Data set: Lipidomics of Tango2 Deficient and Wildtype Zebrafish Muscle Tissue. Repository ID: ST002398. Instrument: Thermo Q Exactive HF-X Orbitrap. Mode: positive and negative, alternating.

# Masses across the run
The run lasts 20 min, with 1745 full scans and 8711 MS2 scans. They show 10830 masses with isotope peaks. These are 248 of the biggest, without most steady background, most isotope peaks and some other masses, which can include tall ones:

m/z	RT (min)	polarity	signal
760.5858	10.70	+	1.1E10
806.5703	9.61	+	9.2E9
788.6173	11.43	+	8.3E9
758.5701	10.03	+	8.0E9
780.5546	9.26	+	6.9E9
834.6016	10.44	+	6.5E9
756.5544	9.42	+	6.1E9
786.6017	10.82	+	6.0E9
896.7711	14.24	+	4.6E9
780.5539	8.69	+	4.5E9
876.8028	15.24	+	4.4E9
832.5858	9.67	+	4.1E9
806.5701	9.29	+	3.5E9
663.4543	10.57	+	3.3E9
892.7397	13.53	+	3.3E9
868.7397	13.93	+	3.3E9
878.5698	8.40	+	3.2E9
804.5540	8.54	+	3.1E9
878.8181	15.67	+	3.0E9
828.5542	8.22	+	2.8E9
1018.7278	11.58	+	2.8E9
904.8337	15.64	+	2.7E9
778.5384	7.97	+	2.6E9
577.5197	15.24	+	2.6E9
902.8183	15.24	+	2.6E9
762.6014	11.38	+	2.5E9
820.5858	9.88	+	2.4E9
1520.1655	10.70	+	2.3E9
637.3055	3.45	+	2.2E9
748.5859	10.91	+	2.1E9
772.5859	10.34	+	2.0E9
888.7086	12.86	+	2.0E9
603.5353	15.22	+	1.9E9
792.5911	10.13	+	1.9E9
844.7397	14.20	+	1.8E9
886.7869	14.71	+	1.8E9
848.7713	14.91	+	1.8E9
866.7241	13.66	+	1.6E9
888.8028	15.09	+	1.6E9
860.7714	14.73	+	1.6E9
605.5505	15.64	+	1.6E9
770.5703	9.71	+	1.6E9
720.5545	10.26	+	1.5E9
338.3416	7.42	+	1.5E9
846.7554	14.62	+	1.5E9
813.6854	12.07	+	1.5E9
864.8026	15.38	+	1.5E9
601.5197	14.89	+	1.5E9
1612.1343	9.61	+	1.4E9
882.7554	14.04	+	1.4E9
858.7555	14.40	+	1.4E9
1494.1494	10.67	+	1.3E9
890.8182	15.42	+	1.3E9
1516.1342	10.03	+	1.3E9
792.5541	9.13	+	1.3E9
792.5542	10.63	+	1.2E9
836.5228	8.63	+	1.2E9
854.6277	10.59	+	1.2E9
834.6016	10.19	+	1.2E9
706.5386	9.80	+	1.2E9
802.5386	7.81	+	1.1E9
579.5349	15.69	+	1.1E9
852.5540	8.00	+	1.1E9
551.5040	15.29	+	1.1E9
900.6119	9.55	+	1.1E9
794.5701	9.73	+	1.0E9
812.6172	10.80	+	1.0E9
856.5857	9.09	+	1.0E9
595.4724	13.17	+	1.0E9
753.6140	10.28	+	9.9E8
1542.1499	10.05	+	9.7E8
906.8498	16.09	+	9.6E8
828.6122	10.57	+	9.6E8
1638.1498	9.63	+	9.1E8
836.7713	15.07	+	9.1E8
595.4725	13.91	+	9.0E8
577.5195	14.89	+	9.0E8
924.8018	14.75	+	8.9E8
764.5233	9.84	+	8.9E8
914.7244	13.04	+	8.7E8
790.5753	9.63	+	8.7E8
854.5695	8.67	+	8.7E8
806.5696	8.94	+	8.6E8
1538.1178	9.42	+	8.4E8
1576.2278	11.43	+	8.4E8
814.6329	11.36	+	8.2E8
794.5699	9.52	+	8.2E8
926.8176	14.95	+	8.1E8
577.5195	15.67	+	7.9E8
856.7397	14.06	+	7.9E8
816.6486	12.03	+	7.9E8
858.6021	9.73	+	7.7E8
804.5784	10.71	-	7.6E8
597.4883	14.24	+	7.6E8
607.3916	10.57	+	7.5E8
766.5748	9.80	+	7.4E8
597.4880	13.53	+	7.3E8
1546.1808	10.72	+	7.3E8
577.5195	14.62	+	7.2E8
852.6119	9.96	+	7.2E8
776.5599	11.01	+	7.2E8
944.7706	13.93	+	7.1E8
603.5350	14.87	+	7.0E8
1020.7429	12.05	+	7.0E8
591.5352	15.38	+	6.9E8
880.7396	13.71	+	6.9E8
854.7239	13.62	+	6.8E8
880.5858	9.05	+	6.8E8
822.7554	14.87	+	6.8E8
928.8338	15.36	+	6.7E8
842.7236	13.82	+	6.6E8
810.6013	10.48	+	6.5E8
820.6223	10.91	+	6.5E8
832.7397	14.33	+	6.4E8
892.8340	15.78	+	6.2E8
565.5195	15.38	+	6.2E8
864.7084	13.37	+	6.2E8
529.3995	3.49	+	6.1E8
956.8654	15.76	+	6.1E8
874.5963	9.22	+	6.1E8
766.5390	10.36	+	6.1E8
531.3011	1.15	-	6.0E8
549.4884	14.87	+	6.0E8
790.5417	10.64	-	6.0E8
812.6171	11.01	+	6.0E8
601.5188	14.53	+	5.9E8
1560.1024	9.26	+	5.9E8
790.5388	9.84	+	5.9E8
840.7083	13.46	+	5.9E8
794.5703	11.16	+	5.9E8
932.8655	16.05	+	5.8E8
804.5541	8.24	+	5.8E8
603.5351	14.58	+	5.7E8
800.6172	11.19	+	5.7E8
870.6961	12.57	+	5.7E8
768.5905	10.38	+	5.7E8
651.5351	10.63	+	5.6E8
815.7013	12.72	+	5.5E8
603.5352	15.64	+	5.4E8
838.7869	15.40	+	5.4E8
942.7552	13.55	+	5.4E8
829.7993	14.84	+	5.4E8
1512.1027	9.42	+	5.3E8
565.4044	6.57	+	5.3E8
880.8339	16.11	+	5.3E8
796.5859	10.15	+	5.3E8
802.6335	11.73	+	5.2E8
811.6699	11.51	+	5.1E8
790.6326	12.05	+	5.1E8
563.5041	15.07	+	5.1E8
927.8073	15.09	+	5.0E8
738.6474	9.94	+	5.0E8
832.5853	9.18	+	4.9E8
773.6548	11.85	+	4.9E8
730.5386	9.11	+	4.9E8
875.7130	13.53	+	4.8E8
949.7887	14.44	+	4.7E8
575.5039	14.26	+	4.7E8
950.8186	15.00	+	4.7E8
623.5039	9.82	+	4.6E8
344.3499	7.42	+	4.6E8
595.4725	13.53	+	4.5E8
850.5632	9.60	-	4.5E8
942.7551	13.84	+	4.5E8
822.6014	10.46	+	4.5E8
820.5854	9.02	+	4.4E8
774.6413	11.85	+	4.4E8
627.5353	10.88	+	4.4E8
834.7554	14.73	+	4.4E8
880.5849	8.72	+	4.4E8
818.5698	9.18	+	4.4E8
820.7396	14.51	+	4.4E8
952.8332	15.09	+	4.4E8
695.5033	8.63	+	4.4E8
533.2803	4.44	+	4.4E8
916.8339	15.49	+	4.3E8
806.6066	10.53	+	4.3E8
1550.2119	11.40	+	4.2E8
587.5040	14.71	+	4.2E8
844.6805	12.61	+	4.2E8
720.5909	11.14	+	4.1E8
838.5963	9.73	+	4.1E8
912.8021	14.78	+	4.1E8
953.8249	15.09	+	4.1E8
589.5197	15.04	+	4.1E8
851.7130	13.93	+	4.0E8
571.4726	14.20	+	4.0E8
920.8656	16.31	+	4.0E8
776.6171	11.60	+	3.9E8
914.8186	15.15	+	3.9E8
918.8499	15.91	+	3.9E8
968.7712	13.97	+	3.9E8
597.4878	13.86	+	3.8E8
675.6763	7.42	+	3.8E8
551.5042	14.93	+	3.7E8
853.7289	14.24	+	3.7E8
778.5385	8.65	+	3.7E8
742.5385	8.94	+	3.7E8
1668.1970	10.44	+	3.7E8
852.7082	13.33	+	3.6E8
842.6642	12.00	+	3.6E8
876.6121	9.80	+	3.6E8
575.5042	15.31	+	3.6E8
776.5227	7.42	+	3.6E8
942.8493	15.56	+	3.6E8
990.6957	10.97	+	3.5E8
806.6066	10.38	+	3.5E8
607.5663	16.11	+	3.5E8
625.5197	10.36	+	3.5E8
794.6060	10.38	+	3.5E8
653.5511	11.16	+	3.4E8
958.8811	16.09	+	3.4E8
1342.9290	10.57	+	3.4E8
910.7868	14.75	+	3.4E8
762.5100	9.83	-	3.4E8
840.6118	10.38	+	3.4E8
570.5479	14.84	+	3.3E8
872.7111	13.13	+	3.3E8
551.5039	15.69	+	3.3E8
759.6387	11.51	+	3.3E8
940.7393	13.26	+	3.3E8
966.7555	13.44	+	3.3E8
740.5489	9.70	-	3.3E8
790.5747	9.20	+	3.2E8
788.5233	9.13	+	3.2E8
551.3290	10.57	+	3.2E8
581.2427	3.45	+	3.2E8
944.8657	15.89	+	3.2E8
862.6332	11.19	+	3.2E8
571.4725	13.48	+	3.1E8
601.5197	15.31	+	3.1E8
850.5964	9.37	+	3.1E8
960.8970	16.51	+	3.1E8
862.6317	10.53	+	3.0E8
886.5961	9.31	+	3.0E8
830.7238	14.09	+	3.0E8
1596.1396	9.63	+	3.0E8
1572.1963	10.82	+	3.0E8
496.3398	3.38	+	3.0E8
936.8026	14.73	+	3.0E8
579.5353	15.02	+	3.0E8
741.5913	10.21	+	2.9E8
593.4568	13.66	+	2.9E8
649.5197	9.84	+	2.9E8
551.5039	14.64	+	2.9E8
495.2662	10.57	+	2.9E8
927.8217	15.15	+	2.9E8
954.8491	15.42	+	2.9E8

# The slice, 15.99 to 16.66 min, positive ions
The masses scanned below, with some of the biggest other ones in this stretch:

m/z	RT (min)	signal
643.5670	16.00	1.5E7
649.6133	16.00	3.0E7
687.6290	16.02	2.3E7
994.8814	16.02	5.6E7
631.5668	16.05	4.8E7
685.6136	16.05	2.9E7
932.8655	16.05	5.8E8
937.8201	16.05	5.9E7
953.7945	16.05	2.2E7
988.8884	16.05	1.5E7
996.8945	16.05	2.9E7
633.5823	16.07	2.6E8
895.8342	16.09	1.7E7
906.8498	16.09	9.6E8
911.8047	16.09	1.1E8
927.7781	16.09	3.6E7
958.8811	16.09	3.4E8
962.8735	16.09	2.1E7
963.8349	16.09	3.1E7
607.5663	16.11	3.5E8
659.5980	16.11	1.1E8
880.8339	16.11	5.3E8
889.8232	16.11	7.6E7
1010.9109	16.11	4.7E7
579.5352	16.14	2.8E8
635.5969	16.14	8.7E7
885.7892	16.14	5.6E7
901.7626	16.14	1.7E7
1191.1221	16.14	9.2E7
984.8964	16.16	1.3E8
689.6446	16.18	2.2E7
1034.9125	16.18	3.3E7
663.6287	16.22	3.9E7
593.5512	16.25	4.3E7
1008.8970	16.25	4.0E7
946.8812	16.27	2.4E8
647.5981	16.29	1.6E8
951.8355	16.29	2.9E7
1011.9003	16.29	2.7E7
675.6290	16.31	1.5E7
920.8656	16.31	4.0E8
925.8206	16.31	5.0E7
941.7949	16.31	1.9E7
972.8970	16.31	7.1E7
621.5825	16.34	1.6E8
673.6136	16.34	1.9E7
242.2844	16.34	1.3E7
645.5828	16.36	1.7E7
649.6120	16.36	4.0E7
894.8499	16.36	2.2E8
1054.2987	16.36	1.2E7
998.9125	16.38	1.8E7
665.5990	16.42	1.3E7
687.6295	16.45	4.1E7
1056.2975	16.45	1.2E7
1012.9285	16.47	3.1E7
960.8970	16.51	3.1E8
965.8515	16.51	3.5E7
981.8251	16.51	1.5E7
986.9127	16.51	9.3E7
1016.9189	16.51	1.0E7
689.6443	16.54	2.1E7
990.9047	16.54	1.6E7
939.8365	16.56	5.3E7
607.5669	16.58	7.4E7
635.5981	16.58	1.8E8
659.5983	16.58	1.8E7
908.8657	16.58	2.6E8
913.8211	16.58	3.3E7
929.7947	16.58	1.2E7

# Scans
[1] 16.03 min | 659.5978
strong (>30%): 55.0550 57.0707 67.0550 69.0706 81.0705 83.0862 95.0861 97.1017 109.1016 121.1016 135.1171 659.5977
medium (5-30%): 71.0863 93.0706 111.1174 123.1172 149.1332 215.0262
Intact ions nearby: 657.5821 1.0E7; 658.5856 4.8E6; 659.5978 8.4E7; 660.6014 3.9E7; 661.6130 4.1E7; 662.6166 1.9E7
Ion formula C43H79O4+; adduct and structure open. Estimated probability 0.95.
Peak formulas, by exact mass: 659.5977 C43H79O4+ precursor | 149.1332 C11H17+ | 135.1171 C10H15+ | 123.1172 C9H15+ | 121.1016 C9H13+ | 111.1174 C8H15+ | 109.1016 C8H13+ | 97.1017 C7H13+ | 95.0861 C7H11+ | 93.0706 C7H9+ | 83.0862 C6H11+ | 81.0705 C6H9+ | 71.0863 C5H11+ | 69.0706 C5H9+ | 67.0550 C5H7+ | 57.0707 C4H9+ | 55.0550 C4H7+

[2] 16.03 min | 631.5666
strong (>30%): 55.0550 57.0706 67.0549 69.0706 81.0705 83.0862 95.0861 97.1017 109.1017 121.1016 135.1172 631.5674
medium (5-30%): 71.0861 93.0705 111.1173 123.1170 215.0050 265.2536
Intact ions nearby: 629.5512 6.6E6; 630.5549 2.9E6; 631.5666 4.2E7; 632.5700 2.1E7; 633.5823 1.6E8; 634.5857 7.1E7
Tentative composition C41H75O4+.
Peak formulas, by exact mass: 631.5674 C41H75O4+ precursor | 265.2536 C18H33O+ | 135.1172 C10H15+ | 123.1170 C9H15+ | 121.1016 C9H13+ | 111.1173 C8H15+ | 109.1017 C8H13+ | 97.1017 C7H13+ | 95.0861 C7H11+ | 93.0705 C7H9+ | 83.0862 C6H11+ | 81.0705 C6H9+ | 71.0861 C5H11+ | 69.0706 C5H9+ | 67.0549 C5H7+ | 57.0706 C4H9+ | 55.0550 C4H7+

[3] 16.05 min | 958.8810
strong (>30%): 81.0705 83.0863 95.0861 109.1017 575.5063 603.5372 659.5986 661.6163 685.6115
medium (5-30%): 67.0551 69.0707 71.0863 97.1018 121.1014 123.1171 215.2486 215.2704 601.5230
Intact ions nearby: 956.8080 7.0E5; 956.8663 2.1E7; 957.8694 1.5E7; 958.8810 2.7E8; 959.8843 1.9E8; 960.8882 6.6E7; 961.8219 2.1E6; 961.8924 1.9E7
Lipid: TG 58:3 (C61H112O6, [M+NH4]+).
Peak formulas, by exact mass: 661.6163 C43H81O4+ | 659.5986 C43H79O4+ | 603.5372 C39H71O4+ | 601.5230 C39H69O4+ | 575.5063 C37H67O4+ | 123.1171 C9H15+ | 121.1014 C9H13+ | 109.1017 C8H13+ | 97.1018 C7H13+ | 95.0861 C7H11+ | 83.0863 C6H11+ | 81.0705 C6H9+ | 71.0863 C5H11+ | 69.0707 C5H9+ | 67.0551 C5H7+

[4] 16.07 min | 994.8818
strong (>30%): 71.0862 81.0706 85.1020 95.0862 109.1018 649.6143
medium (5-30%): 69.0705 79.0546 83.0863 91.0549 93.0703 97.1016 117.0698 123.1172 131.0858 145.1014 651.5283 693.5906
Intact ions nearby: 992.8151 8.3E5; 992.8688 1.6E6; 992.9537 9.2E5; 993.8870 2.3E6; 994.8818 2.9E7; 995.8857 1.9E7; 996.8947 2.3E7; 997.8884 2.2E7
Ion C64H116NO6+, likely [M+NH4]+ of C64H112O6; structure open. Estimated probability 0.98. Likely class: Glycerolipids.
Peak formulas, by exact mass: 649.6143 C42H81O4+ | 145.1014 C11H13+ | 131.0858 C10H11+ | 123.1172 C9H15+ | 117.0698 C9H9+ | 109.1018 C8H13+ | 97.1016 C7H13+ | 95.0862 C7H11+ | 93.0703 C7H9+ | 91.0549 C7H7+ | 85.1020 C6H13+ | 83.0863 C6H11+ | 81.0706 C6H9+ | 79.0546 C6H7+ | 71.0862 C5H11+ | 69.0705 C5H9+

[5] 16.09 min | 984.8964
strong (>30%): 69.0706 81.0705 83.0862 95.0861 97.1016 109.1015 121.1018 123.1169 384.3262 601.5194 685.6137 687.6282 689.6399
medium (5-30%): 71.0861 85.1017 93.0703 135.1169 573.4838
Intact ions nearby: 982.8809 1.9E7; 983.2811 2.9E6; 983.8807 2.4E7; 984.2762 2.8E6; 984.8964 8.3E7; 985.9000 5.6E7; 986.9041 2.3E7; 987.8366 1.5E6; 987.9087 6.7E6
Level 3: TG 60:4 | C63H114O6 | [M+NH4]+. Sum composition; the individual chains are not resolved.
Peak formulas, by exact mass: 685.6137 C45H81O4+ | 135.1169 C10H15+ | 123.1169 C9H15+ | 121.1018 C9H13+ | 109.1015 C8H13+ | 97.1016 C7H13+ | 95.0861 C7H11+ | 93.0703 C7H9+ | 85.1017 C6H13+ | 83.0862 C6H11+ | 81.0705 C6H9+ | 71.0861 C5H11+ | 69.0706 C5H9+

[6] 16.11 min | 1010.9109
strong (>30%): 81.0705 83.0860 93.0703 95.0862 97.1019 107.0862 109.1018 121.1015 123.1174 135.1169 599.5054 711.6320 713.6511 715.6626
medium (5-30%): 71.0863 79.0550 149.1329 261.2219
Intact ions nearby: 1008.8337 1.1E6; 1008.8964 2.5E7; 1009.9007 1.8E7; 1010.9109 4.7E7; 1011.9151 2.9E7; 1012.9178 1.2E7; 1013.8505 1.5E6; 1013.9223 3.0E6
triacylglycerol; TG 62:5; C65H116O6; [M+NH4]+.
Peak formulas, by exact mass: 715.6626 C47H87O4+ | 711.6320 C47H83O4+ | 599.5054 C39H67O4+ | 261.2219 C18H29O+ | 149.1329 C11H17+ | 135.1169 C10H15+ | 123.1174 C9H15+ | 121.1015 C9H13+ | 109.1018 C8H13+ | 107.0862 C8H11+ | 97.1019 C7H13+ | 95.0862 C7H11+ | 93.0703 C7H9+ | 83.0860 C6H11+ | 81.0705 C6H9+ | 79.0550 C6H7+ | 71.0863 C5H11+

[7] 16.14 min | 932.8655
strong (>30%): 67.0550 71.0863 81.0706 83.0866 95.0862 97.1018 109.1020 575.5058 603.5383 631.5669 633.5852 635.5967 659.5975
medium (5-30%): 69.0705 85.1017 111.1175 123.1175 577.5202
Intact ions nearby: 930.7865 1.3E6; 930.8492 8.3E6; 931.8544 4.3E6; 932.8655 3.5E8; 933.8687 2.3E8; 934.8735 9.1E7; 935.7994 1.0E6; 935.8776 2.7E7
Level 3: TG 56:2 | C59H110O6 | [M+NH4]+.
Peak formulas, by exact mass: 633.5852 C41H77O4+ | 631.5669 C41H75O4+ | 603.5383 C39H71O4+ | 577.5202 C37H69O4+ | 575.5058 C37H67O4+ | 123.1175 C9H15+ | 111.1175 C8H15+ | 109.1020 C8H13+ | 97.1018 C7H13+ | 95.0862 C7H11+ | 85.1017 C6H13+ | 83.0866 C6H11+ | 81.0706 C6H9+ | 71.0863 C5H11+ | 69.0705 C5H9+ | 67.0550 C5H7+

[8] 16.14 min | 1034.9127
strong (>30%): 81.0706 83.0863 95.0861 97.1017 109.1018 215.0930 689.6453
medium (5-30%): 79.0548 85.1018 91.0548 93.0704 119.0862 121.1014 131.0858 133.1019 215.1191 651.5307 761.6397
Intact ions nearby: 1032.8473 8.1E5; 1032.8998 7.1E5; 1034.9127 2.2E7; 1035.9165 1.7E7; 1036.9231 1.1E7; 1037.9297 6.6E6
Ion C67H120NO6+, likely [M+NH4]+ of C67H116O6; structure open. Estimated probability 0.95. Likely class: Glycerolipids.
Peak formulas, by exact mass: 689.6453 C45H85O4+ | 215.0930 C10H15O5+ | 133.1019 C10H13+ | 131.0858 C10H11+ | 121.1014 C9H13+ | 119.0862 C9H11+ | 109.1018 C8H13+ | 97.1017 C7H13+ | 95.0861 C7H11+ | 93.0704 C7H9+ | 91.0548 C7H7+ | 85.1018 C6H13+ | 83.0863 C6H11+ | 81.0706 C6H9+ | 79.0548 C6H7+

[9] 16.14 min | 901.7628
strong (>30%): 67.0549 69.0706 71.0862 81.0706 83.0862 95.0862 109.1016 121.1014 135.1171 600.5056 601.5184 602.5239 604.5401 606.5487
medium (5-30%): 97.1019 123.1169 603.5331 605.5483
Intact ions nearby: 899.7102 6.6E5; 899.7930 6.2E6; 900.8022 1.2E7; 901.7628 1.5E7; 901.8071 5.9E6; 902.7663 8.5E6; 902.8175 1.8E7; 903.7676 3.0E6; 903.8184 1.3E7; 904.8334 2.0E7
Ion formula C55H106KO6+; adduct and structure open. Estimated probability 0.98. Likely class: Glycerolipids. Another ion of the same compound would help confirm this.
Peak formulas, by exact mass: 135.1171 C10H15+ | 123.1169 C9H15+ | 121.1014 C9H13+ | 109.1016 C8H13+ | 97.1019 C7H13+ | 95.0862 C7H11+ | 83.0862 C6H11+ | 81.0706 C6H9+ | 71.0862 C5H11+ | 69.0706 C5H9+ | 67.0549 C5H7+

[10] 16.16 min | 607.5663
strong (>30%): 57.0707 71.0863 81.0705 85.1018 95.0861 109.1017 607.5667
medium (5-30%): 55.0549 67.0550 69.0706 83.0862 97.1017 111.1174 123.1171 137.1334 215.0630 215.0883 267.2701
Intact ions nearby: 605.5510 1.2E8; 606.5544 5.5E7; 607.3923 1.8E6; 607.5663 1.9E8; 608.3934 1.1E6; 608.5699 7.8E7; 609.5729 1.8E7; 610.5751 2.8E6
Ion formula C39H75O4+; adduct and structure open. Estimated probability 1.00.
Peak formulas, by exact mass: 607.5667 C39H75O4+ precursor | 267.2701 C18H35O+ | 137.1334 C10H17+ | 123.1171 C9H15+ | 111.1174 C8H15+ | 109.1017 C8H13+ | 97.1017 C7H13+ | 95.0861 C7H11+ | 85.1018 C6H13+ | 83.0862 C6H11+ | 81.0705 C6H9+ | 71.0863 C5H11+ | 69.0706 C5H9+ | 67.0550 C5H7+ | 57.0707 C4H9+ | 55.0549 C4H7+

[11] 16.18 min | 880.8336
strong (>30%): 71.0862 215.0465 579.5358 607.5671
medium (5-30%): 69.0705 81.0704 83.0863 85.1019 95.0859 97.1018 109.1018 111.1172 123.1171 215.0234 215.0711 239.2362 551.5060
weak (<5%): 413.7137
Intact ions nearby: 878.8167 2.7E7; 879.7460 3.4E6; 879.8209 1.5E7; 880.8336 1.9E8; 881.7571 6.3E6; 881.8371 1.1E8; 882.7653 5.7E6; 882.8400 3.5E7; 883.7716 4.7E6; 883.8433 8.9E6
Appears at about the same time as scan 9, and together they fit one molecule, C55H106O6, as [M+K]+ there and [M+NH4]+ here. triacylglycerol; TG 52:0; C55H106O6; [M+NH4]+.
Peak formulas, by exact mass: 607.5671 C39H75O4+ | 579.5358 C37H71O4+ | 551.5060 C35H67O4+ | 123.1171 C9H15+ | 111.1172 C8H15+ | 109.1018 C8H13+ | 97.1018 C7H13+ | 95.0859 C7H11+ | 85.1019 C6H13+ | 83.0863 C6H11+ | 81.0704 C6H9+ | 71.0862 C5H11+ | 69.0705 C5H9+

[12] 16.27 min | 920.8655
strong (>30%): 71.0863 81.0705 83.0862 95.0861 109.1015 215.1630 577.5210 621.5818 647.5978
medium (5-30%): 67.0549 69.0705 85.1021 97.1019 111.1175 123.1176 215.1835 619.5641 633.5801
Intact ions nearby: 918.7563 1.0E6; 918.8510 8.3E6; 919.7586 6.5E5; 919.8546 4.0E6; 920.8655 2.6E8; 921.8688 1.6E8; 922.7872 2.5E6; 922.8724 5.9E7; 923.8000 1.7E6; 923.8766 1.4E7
Level 3: TG 55:1 | C58H110O6 | [M+NH4]+.
Peak formulas, by exact mass: 647.5978 C42H79O4+ | 577.5210 C37H69O4+ | 123.1176 C9H15+ | 111.1175 C8H15+ | 109.1015 C8H13+ | 97.1019 C7H13+ | 95.0861 C7H11+ | 85.1021 C6H13+ | 83.0862 C6H11+ | 81.0705 C6H9+ | 71.0863 C5H11+ | 69.0705 C5H9+ | 67.0549 C5H7+

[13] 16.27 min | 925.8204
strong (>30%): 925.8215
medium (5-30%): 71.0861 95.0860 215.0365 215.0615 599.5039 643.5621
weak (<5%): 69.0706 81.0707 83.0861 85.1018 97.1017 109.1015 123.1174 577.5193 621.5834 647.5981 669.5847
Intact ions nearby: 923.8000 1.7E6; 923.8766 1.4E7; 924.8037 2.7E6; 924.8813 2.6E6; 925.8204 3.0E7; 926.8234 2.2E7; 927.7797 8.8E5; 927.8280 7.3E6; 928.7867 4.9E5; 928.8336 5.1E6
Elutes with scan 12, and the two masses fit one molecule, C58H110O6, as [M+NH4]+ there and [M+Na]+ here. That would make the ion C58H110NaO6+.
Peak formulas, by exact mass: 925.8215 C58H110NaO6+ precursor | 599.5039 C37H68NaO4+ | 577.5193 C35H70NaO4+ | 123.1174 C9H15+ | 109.1015 C8H13+ | 97.1017 C7H13+ | 95.0860 C7H11+ | 85.1018 C6H13+ | 83.0861 C6H11+ | 81.0707 C6H9+ | 71.0861 C5H11+ | 69.0706 C5H9+

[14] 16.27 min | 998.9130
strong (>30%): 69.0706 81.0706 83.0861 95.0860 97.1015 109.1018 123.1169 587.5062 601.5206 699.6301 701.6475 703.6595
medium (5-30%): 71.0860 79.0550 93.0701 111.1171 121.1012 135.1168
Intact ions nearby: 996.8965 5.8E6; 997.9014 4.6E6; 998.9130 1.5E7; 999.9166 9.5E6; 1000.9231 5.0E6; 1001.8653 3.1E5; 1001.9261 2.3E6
Level 3: TG 61:4 | C64H116O6 | [M+NH4]+.
Peak formulas, by exact mass: 701.6475 C46H85O4+ | 699.6301 C46H83O4+ | 601.5206 C39H69O4+ | 587.5062 C38H67O4+ | 135.1168 C10H15+ | 123.1169 C9H15+ | 121.1012 C9H13+ | 111.1171 C8H15+ | 109.1018 C8H13+ | 97.1015 C7H13+ | 95.0860 C7H11+ | 93.0701 C7H9+ | 83.0861 C6H11+ | 81.0706 C6H9+ | 79.0550 C6H7+ | 71.0860 C5H11+ | 69.0706 C5H9+

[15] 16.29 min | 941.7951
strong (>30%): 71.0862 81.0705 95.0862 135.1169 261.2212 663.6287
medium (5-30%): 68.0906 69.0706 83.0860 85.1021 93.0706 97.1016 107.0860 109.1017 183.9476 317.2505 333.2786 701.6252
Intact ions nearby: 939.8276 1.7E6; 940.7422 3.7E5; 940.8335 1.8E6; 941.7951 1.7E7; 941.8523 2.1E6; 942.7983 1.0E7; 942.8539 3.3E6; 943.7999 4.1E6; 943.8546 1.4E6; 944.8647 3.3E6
Appears at about the same time as scan 12, and together they fit one molecule, C58H110O6, as [M+NH4]+ there and [M+K]+ here. The ion is then C58H110KO6+.
Peak formulas, by exact mass: 701.6252 C44H86KO3+ | 135.1169 C10H15+ | 109.1017 C8H13+ | 107.0860 C8H11+ | 97.1016 C7H13+ | 95.0862 C7H11+ | 93.0706 C7H9+ | 85.1021 C6H13+ | 83.0860 C6H11+ | 81.0705 C6H9+ | 71.0862 C5H11+ | 69.0706 C5H9+

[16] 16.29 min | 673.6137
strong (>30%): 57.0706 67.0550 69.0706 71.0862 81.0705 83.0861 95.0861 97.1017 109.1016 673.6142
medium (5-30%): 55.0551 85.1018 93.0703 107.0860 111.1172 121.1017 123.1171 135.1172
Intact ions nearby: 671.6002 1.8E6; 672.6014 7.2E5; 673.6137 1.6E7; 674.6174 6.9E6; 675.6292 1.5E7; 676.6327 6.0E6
Tentative composition C44H81O4+.
Peak formulas, by exact mass: 673.6142 C44H81O4+ precursor | 135.1172 C10H15+ | 123.1171 C9H15+ | 121.1017 C9H13+ | 111.1172 C8H15+ | 109.1016 C8H13+ | 107.0860 C8H11+ | 97.1017 C7H13+ | 95.0861 C7H11+ | 93.0703 C7H9+ | 85.1018 C6H13+ | 83.0861 C6H11+ | 81.0705 C6H9+ | 71.0862 C5H11+ | 69.0706 C5H9+ | 67.0550 C5H7+ | 57.0706 C4H9+ | 55.0551 C4H7+

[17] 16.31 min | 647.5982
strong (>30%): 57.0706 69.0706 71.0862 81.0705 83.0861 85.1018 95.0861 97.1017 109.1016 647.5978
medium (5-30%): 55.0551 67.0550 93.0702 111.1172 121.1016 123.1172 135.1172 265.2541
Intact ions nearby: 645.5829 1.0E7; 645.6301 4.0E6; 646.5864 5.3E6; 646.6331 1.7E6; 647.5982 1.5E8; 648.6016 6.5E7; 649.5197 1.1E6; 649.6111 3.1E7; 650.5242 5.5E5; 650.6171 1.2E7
Elutes with scan 12, whose fragments include this mass, so it may be a piece formed before the scan. Going by this scan only: Tentative composition C42H79O4+. Estimated probability 0.72.
Peak formulas, by exact mass: 647.5978 C42H79O4+ precursor | 265.2541 C18H33O+ | 135.1172 C10H15+ | 123.1172 C9H15+ | 121.1016 C9H13+ | 111.1172 C8H15+ | 109.1016 C8H13+ | 97.1017 C7H13+ | 95.0861 C7H11+ | 93.0702 C7H9+ | 85.1018 C6H13+ | 83.0861 C6H11+ | 81.0705 C6H9+ | 71.0862 C5H11+ | 69.0706 C5H9+ | 67.0550 C5H7+ | 57.0706 C4H9+ | 55.0551 C4H7+

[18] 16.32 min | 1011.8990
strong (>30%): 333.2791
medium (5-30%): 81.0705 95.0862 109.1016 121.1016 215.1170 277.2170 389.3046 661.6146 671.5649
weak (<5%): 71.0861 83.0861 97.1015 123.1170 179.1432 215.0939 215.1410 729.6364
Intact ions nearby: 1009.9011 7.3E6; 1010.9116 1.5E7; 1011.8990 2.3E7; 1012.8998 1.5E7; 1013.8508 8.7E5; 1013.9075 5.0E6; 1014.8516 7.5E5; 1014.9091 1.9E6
Low-mass fragments fit 121.1016 C9H13+, 109.1016 C8H13+, 95.0862 C7H11+, 81.0705 C6H9+. No formula scored well. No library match.

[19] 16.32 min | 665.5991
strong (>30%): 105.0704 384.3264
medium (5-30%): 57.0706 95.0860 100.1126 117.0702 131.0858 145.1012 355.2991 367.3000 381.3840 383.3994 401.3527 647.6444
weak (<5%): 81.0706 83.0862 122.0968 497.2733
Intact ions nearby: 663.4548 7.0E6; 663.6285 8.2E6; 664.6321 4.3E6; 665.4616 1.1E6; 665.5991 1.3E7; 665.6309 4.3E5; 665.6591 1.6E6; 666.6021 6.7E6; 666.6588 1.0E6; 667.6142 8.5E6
Tentative composition C44H77N2O2+. Estimated probability 0.53.
Candidates for C44H76N2O2 [M+H]+, with the chance of each: CCCCCCCCC=CCCCCCCCC(=O)NCc1cccc(CNC(=O)CCCCCCCC=CCCCCCCCC)c1 8% | CCCCCCCCC=CCCCCCCCC(=O)NCc1ccc(CNC(=O)CCCCCCCC=CCCCCCCCC)cc1 5% | other 87%
Peak formulas, by exact mass: 384.3264 C26H42NO+ | 367.3000 C26H39O+ | 145.1012 C11H13+ | 131.0858 C10H11+ | 122.0968 C8H12N+ | 117.0702 C9H9+ | 105.0704 C8H9+ | 100.1126 C6H14N+ | 95.0860 C7H11+ | 83.0862 C6H11+ | 81.0706 C6H9+ | 57.0706 C4H9+

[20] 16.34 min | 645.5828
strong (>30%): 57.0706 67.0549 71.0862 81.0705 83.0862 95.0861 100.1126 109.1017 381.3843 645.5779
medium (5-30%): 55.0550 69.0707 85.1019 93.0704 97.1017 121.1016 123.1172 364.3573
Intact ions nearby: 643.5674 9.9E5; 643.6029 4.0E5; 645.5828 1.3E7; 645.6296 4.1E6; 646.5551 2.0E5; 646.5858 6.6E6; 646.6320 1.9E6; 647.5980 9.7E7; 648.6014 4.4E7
Low-mass fragments fit 123.1172 C9H15+, 121.1016 C9H13+, 109.1017 C8H13+, 100.1126 C6H14N+, 97.1017 C7H13+, 95.0861 C7H11+, 93.0704 C7H9+, 85.1019 C6H13+, 83.0862 C6H11+, 81.0705 C6H9+, 71.0862 C5H11+, 69.0707 C5H9+, 67.0549 C5H7+, 57.0706 C4H9+, 55.0550 C4H7+. No formula scored well. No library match.

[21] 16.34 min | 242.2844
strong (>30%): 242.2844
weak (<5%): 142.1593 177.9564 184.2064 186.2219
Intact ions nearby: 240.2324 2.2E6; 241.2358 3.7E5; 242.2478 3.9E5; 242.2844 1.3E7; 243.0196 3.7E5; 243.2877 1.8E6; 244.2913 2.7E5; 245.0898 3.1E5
Likely Tetrabutylammonium, CCCC[N+](CCCC)(CCCC)CCCC or a close isomer (C16H36N, [M]+). Estimated probability 0.88. Likely class: Organonitrogen compounds.
Candidates for C16H36N [M]+, with the chance of each: Tetrabutylammonium, CCCC[N+](CCCC)(CCCC)CCCC 48% | other 52%
Peak formulas, by exact mass: 242.2844 C16H36N+ precursor | 186.2219 C12H28N+ (C4H8 lost) | 184.2064 C12H26N+ (C4H10 lost) | 142.1593 C9H20N+ (C7H16 lost)

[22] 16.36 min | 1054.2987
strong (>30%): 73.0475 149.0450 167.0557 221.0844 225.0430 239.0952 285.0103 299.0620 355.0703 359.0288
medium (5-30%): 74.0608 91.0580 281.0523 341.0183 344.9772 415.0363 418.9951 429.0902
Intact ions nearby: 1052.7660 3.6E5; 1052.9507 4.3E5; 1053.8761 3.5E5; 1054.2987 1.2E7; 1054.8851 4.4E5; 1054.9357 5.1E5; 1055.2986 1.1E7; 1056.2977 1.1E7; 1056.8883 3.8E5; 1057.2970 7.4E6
Low-mass fragments fit 149.0450 C5H9O5+, 74.0608 C3H8NO+. No formula scored well. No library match.

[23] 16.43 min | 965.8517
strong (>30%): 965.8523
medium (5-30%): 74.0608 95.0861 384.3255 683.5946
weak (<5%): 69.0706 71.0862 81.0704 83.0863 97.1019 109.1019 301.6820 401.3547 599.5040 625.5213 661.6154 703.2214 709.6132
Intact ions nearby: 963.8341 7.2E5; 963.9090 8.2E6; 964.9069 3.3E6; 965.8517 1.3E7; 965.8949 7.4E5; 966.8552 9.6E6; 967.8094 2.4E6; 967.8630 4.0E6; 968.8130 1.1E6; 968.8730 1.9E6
Ion C61H114NaO6+, likely [M+Na]+ of C61H114O6; structure open. Estimated probability 0.85. Likely class: Glycerolipids. A better scan would help confirm this.
Peak formulas, by exact mass: 965.8523 C61H114NaO6+ precursor | 709.6132 C45H82NaO4+ | 625.5213 C39H70NaO4+ | 109.1019 C8H13+ | 97.1019 C7H13+ | 95.0861 C7H11+ | 83.0863 C6H11+ | 81.0704 C6H9+ | 71.0862 C5H11+ | 69.0706 C5H9+

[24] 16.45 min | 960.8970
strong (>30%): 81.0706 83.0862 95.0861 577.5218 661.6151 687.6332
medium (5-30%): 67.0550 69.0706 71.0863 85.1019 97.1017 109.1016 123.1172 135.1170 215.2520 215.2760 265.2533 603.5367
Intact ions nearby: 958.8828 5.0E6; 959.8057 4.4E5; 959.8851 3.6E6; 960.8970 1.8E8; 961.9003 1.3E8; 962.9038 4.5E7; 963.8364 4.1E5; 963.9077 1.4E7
Comes out with scan 23, and together they fit one molecule, C61H114O6, as [M+Na]+ there and [M+NH4]+ here. [M+NH4]+ of TG 58:2, C61H114O6 (rule-based lipid annotation).
Peak formulas, by exact mass: 687.6332 C45H83O4+ | 661.6151 C43H81O4+ | 603.5367 C39H71O4+ | 577.5218 C37H69O4+ | 265.2533 C18H33O+ | 135.1170 C10H15+ | 123.1172 C9H15+ | 109.1016 C8H13+ | 97.1017 C7H13+ | 95.0861 C7H11+ | 85.1019 C6H13+ | 83.0862 C6H11+ | 81.0706 C6H9+ | 71.0863 C5H11+ | 69.0706 C5H9+ | 67.0550 C5H7+

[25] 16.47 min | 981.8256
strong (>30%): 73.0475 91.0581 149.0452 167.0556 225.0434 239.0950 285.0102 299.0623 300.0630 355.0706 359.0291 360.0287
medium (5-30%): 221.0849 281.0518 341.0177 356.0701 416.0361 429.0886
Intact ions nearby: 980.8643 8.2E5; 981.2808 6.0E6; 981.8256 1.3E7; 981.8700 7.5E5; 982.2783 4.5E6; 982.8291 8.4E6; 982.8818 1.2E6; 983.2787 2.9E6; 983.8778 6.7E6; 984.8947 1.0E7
Elutes with scan 24, and the two masses fit one molecule, C61H114O6, as [M+NH4]+ there and [M+K]+ here. From this scan alone: Low-mass fragments fit 149.0452 C5H9O5+. No formula scored well. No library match.

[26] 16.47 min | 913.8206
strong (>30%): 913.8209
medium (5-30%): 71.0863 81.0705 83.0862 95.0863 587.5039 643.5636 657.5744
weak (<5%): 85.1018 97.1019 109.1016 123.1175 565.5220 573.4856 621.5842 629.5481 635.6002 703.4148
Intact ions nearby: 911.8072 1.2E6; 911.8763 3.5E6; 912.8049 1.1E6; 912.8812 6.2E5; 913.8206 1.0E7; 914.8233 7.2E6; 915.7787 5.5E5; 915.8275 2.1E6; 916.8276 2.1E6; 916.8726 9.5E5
Ion C57H110NaO6+, likely [M+Na]+ of C57H110O6; structure open. A better scan would help confirm this. Estimated probability 0.91.
Peak formulas, by exact mass: 913.8209 C57H110NaO6+ precursor | 635.6002 C41H79O4+ | 621.5842 C40H77O4+ | 587.5039 C36H68NaO4+ | 565.5220 C36H69O4+ | 123.1175 C9H15+ | 109.1016 C8H13+ | 97.1019 C7H13+ | 95.0863 C7H11+ | 85.1018 C6H13+ | 83.0862 C6H11+ | 81.0705 C6H9+ | 71.0863 C5H11+

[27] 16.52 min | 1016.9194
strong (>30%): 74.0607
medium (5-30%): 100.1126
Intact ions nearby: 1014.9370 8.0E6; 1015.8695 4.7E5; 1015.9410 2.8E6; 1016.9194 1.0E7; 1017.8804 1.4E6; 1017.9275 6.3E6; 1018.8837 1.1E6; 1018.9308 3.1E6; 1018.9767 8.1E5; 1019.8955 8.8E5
Low-mass fragments fit 100.1126 C6H14N+, 74.0607 C3H8NO+. No formula scored well. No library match.

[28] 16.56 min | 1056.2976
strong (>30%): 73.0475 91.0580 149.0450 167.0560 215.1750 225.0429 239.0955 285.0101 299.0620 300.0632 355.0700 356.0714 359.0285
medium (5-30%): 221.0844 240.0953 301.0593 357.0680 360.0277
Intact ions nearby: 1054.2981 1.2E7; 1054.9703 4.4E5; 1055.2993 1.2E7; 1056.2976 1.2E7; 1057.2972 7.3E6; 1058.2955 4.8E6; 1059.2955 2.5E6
Low-mass fragments fit 149.0450 C5H9O5+. No formula scored well. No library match.

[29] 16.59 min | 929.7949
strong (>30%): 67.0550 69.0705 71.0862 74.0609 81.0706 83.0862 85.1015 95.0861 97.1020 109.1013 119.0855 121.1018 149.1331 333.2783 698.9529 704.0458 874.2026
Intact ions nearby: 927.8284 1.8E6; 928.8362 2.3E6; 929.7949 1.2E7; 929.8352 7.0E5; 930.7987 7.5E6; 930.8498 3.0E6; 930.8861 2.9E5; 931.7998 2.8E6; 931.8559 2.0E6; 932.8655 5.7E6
Elutes with scan 26, and the two masses fit one molecule, C57H110O6, as [M+Na]+ there and [M+K]+ here. The ion is then C57H110KO6+.
Peak formulas, by exact mass: 149.1331 C11H17+ | 121.1018 C9H13+ | 119.0855 C9H11+ | 109.1013 C8H13+ | 97.1020 C7H13+ | 95.0861 C7H11+ | 85.1015 C6H13+ | 83.0862 C6H11+ | 81.0706 C6H9+ | 71.0862 C5H11+ | 69.0705 C5H9+ | 67.0550 C5H7+

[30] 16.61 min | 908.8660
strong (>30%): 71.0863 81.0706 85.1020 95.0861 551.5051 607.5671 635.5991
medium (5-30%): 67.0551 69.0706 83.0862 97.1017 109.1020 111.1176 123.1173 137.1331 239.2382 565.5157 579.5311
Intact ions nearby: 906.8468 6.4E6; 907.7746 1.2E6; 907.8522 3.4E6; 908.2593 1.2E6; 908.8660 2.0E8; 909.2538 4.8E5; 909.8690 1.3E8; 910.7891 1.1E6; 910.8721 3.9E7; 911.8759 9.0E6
Appears at about the same time as scan 26, and the two masses fit one molecule, C57H110O6, as [M+Na]+ there and [M+NH4]+ here. [M+NH4]+ of TG 54:0, C57H110O6 (rule-based lipid annotation). Only the total of carbons and double bonds is known.
Peak formulas, by exact mass: 635.5991 C41H79O4+ | 607.5671 C39H75O4+ | 551.5051 C35H67O4+ | 239.2382 C16H31O+ | 137.1331 C10H17+ | 123.1173 C9H15+ | 111.1176 C8H15+ | 109.1020 C8H13+ | 97.1017 C7H13+ | 95.0861 C7H11+ | 85.1020 C6H13+ | 83.0862 C6H11+ | 81.0706 C6H9+ | 71.0863 C5H11+ | 69.0706 C5H9+ | 67.0551 C5H7+

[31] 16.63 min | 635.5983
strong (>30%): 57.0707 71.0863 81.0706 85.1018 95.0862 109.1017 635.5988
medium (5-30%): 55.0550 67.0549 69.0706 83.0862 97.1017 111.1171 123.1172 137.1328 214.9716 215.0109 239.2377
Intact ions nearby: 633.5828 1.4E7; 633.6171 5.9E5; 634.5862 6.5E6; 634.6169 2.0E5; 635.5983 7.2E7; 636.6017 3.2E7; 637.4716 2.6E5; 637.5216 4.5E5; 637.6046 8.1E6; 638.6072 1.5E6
Appears at about the same time as scan 30, whose fragments include this mass, so it may be a piece formed before the scan. Without that clue: Tentative composition C41H79O4+. Estimated probability 0.84.
Peak formulas, by exact mass: 635.5988 C41H79O4+ precursor | 239.2377 C16H31O+ | 137.1328 C10H17+ | 123.1172 C9H15+ | 111.1171 C8H15+ | 109.1017 C8H13+ | 97.1017 C7H13+ | 95.0862 C7H11+ | 85.1018 C6H13+ | 83.0862 C6H11+ | 81.0706 C6H9+ | 71.0863 C5H11+ | 69.0706 C5H9+ | 67.0549 C5H7+ | 57.0707 C4H9+ | 55.0550 C4H7+

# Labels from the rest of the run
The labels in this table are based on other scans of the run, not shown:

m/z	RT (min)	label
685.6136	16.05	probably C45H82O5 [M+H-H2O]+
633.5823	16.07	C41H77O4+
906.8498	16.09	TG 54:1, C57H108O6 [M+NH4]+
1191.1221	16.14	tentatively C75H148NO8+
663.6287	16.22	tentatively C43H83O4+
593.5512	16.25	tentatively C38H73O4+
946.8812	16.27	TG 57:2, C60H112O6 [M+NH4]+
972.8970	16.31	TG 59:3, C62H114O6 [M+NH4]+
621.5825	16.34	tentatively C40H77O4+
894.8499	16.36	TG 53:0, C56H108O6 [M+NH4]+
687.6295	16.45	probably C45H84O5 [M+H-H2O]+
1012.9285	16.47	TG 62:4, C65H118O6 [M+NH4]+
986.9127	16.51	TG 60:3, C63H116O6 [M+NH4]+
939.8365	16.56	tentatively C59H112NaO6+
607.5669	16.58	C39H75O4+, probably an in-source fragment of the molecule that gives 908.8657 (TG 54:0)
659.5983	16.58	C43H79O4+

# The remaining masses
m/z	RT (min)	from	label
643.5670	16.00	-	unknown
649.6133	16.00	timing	probably an in-source fragment of the molecule that gives 994.8814 (C64H112O6)
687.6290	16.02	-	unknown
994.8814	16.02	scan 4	probably C64H112O6 [M+NH4]+
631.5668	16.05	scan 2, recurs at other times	tentatively C41H75O4+ (perhaps background, or a peak's tail)
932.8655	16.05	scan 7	TG 56:2, C59H110O6 [M+NH4]+
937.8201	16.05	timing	probably [M+Na]+ of the molecule that gives 932.8655 (TG 56:2)
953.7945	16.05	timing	probably [M+K]+ of the molecule that gives 932.8655 (TG 56:2)
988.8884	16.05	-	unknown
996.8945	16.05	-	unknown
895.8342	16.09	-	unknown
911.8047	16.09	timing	probably [M+Na]+ of the molecule that gives 906.8498 (TG 54:1)
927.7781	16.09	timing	probably [M+K]+ of the molecule that gives 906.8498 (TG 54:1)
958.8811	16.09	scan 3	TG 58:3, C61H112O6 [M+NH4]+
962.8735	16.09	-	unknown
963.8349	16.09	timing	probably [M+Na]+ of the molecule that gives 958.8811 (TG 58:3)
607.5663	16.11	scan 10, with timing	C39H75O4+, probably an in-source fragment of the molecule that gives 880.8339 (TG 52:0)
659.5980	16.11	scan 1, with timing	C43H79O4+, probably an in-source fragment of the molecule that gives 958.8811 (TG 58:3)
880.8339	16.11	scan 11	TG 52:0, C55H106O6 [M+NH4]+
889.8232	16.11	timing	probably [M+H]+ of the molecule that gives 906.8498 (TG 54:1)
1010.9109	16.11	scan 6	TG 62:5, C65H116O6 [M+NH4]+
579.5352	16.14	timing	probably an in-source fragment of the molecule that gives 880.8339 (TG 52:0)
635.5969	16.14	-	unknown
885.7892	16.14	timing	probably [M+Na]+ of the molecule that gives 880.8339 (TG 52:0)
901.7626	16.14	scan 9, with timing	probably [M+K]+ of the molecule that gives 880.8339 (TG 52:0)
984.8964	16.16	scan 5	TG 60:4, C63H114O6 [M+NH4]+
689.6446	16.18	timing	probably an in-source fragment of the molecule that gives 1034.9125 (C67H116O6)
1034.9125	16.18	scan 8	probably C67H116O6 [M+NH4]+
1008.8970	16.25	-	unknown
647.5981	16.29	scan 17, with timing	C42H79O4+, probably an in-source fragment of the molecule that gives 920.8656 (TG 55:1)
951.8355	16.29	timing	probably [M+Na]+ of the molecule that gives 946.8812 (TG 57:2)
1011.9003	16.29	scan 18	unknown
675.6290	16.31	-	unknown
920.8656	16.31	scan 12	TG 55:1, C58H110O6 [M+NH4]+
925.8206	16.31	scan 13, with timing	probably [M+Na]+ of the molecule that gives 920.8656 (TG 55:1)
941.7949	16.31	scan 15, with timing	probably [M+K]+ of the molecule that gives 920.8656 (TG 55:1)
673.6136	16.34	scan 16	tentatively C44H81O4+
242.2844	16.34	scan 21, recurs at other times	likely Tetrabutylammonium or an isomer, C16H36N [M]+, usually a lab contaminant (perhaps background, or a peak's tail)
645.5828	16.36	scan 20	unknown
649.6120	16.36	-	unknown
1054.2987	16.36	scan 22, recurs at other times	unknown (perhaps background, or a peak's tail)
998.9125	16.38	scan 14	TG 61:4, C64H116O6 [M+NH4]+
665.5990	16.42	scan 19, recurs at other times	tentatively C44H77N2O2+ (perhaps background, or a peak's tail)
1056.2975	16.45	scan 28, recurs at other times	unknown (perhaps background, or a peak's tail)
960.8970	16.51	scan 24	TG 58:2, C61H114O6 [M+NH4]+
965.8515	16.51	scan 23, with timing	probably [M+Na]+ of the molecule that gives 960.8970 (TG 58:2)
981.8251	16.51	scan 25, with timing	probably [M+K]+ of the molecule that gives 960.8970 (TG 58:2)
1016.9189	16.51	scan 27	unknown
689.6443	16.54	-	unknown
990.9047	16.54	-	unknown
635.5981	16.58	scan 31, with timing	C41H79O4+, probably an in-source fragment of the molecule that gives 908.8657 (TG 54:0)
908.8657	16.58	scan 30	TG 54:0, C57H110O6 [M+NH4]+
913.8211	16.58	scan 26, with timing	probably [M+Na]+ of the molecule that gives 908.8657 (TG 54:0)
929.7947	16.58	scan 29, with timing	probably [M+K]+ of the molecule that gives 908.8657 (TG 54:0)

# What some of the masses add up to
- At 16.02 min, 2 masses probably come from one molecule, C64H112O6: 994.8814 [M+NH4]+ and 649.6133 fragment.
- At 16.05 min, 3 masses probably come from one molecule, TG 56:2 (C59H110O6): 932.8655 [M+NH4]+, 937.8201 [M+Na]+ and 953.7945 [M+K]+.
- At 16.09 min, 3 masses probably come from one molecule, TG 58:3 (C61H112O6): 958.8811 [M+NH4]+, 963.8349 [M+Na]+ and 659.5980 fragment.
- At 16.09 min, 4 masses probably come from one molecule, TG 54:1 (C57H108O6): 906.8498 [M+NH4]+, 889.8232 [M+H]+, 911.8047 [M+Na]+ and 927.7781 [M+K]+.
- At 16.11 min, 5 masses probably come from one molecule, TG 52:0 (C55H106O6): 880.8339 [M+NH4]+, 885.7892 [M+Na]+, 901.7626 [M+K]+, 579.5352 fragment and 607.5663 fragment.
- At 16.18 min, 2 masses probably come from one molecule, C67H116O6: 1034.9125 [M+NH4]+ and 689.6446 fragment.
- At 16.27 min, 2 masses probably come from one molecule, TG 57:2 (C60H112O6): 946.8812 [M+NH4]+ and 951.8355 [M+Na]+.
- At 16.31 min, 4 masses probably come from one molecule, TG 55:1 (C58H110O6): 920.8656 [M+NH4]+, 925.8206 [M+Na]+, 941.7949 [M+K]+ and 647.5981 fragment.
- At 16.51 min, 3 masses probably come from one molecule, TG 58:2 (C61H114O6): 960.8970 [M+NH4]+, 965.8515 [M+Na]+ and 981.8251 [M+K]+.
- At 16.58 min, 5 masses probably come from one molecule, TG 54:0 (C57H110O6): 908.8657 [M+NH4]+, 913.8211 [M+Na]+, 929.7947 [M+K]+, 607.5669 fragment and 635.5981 fragment.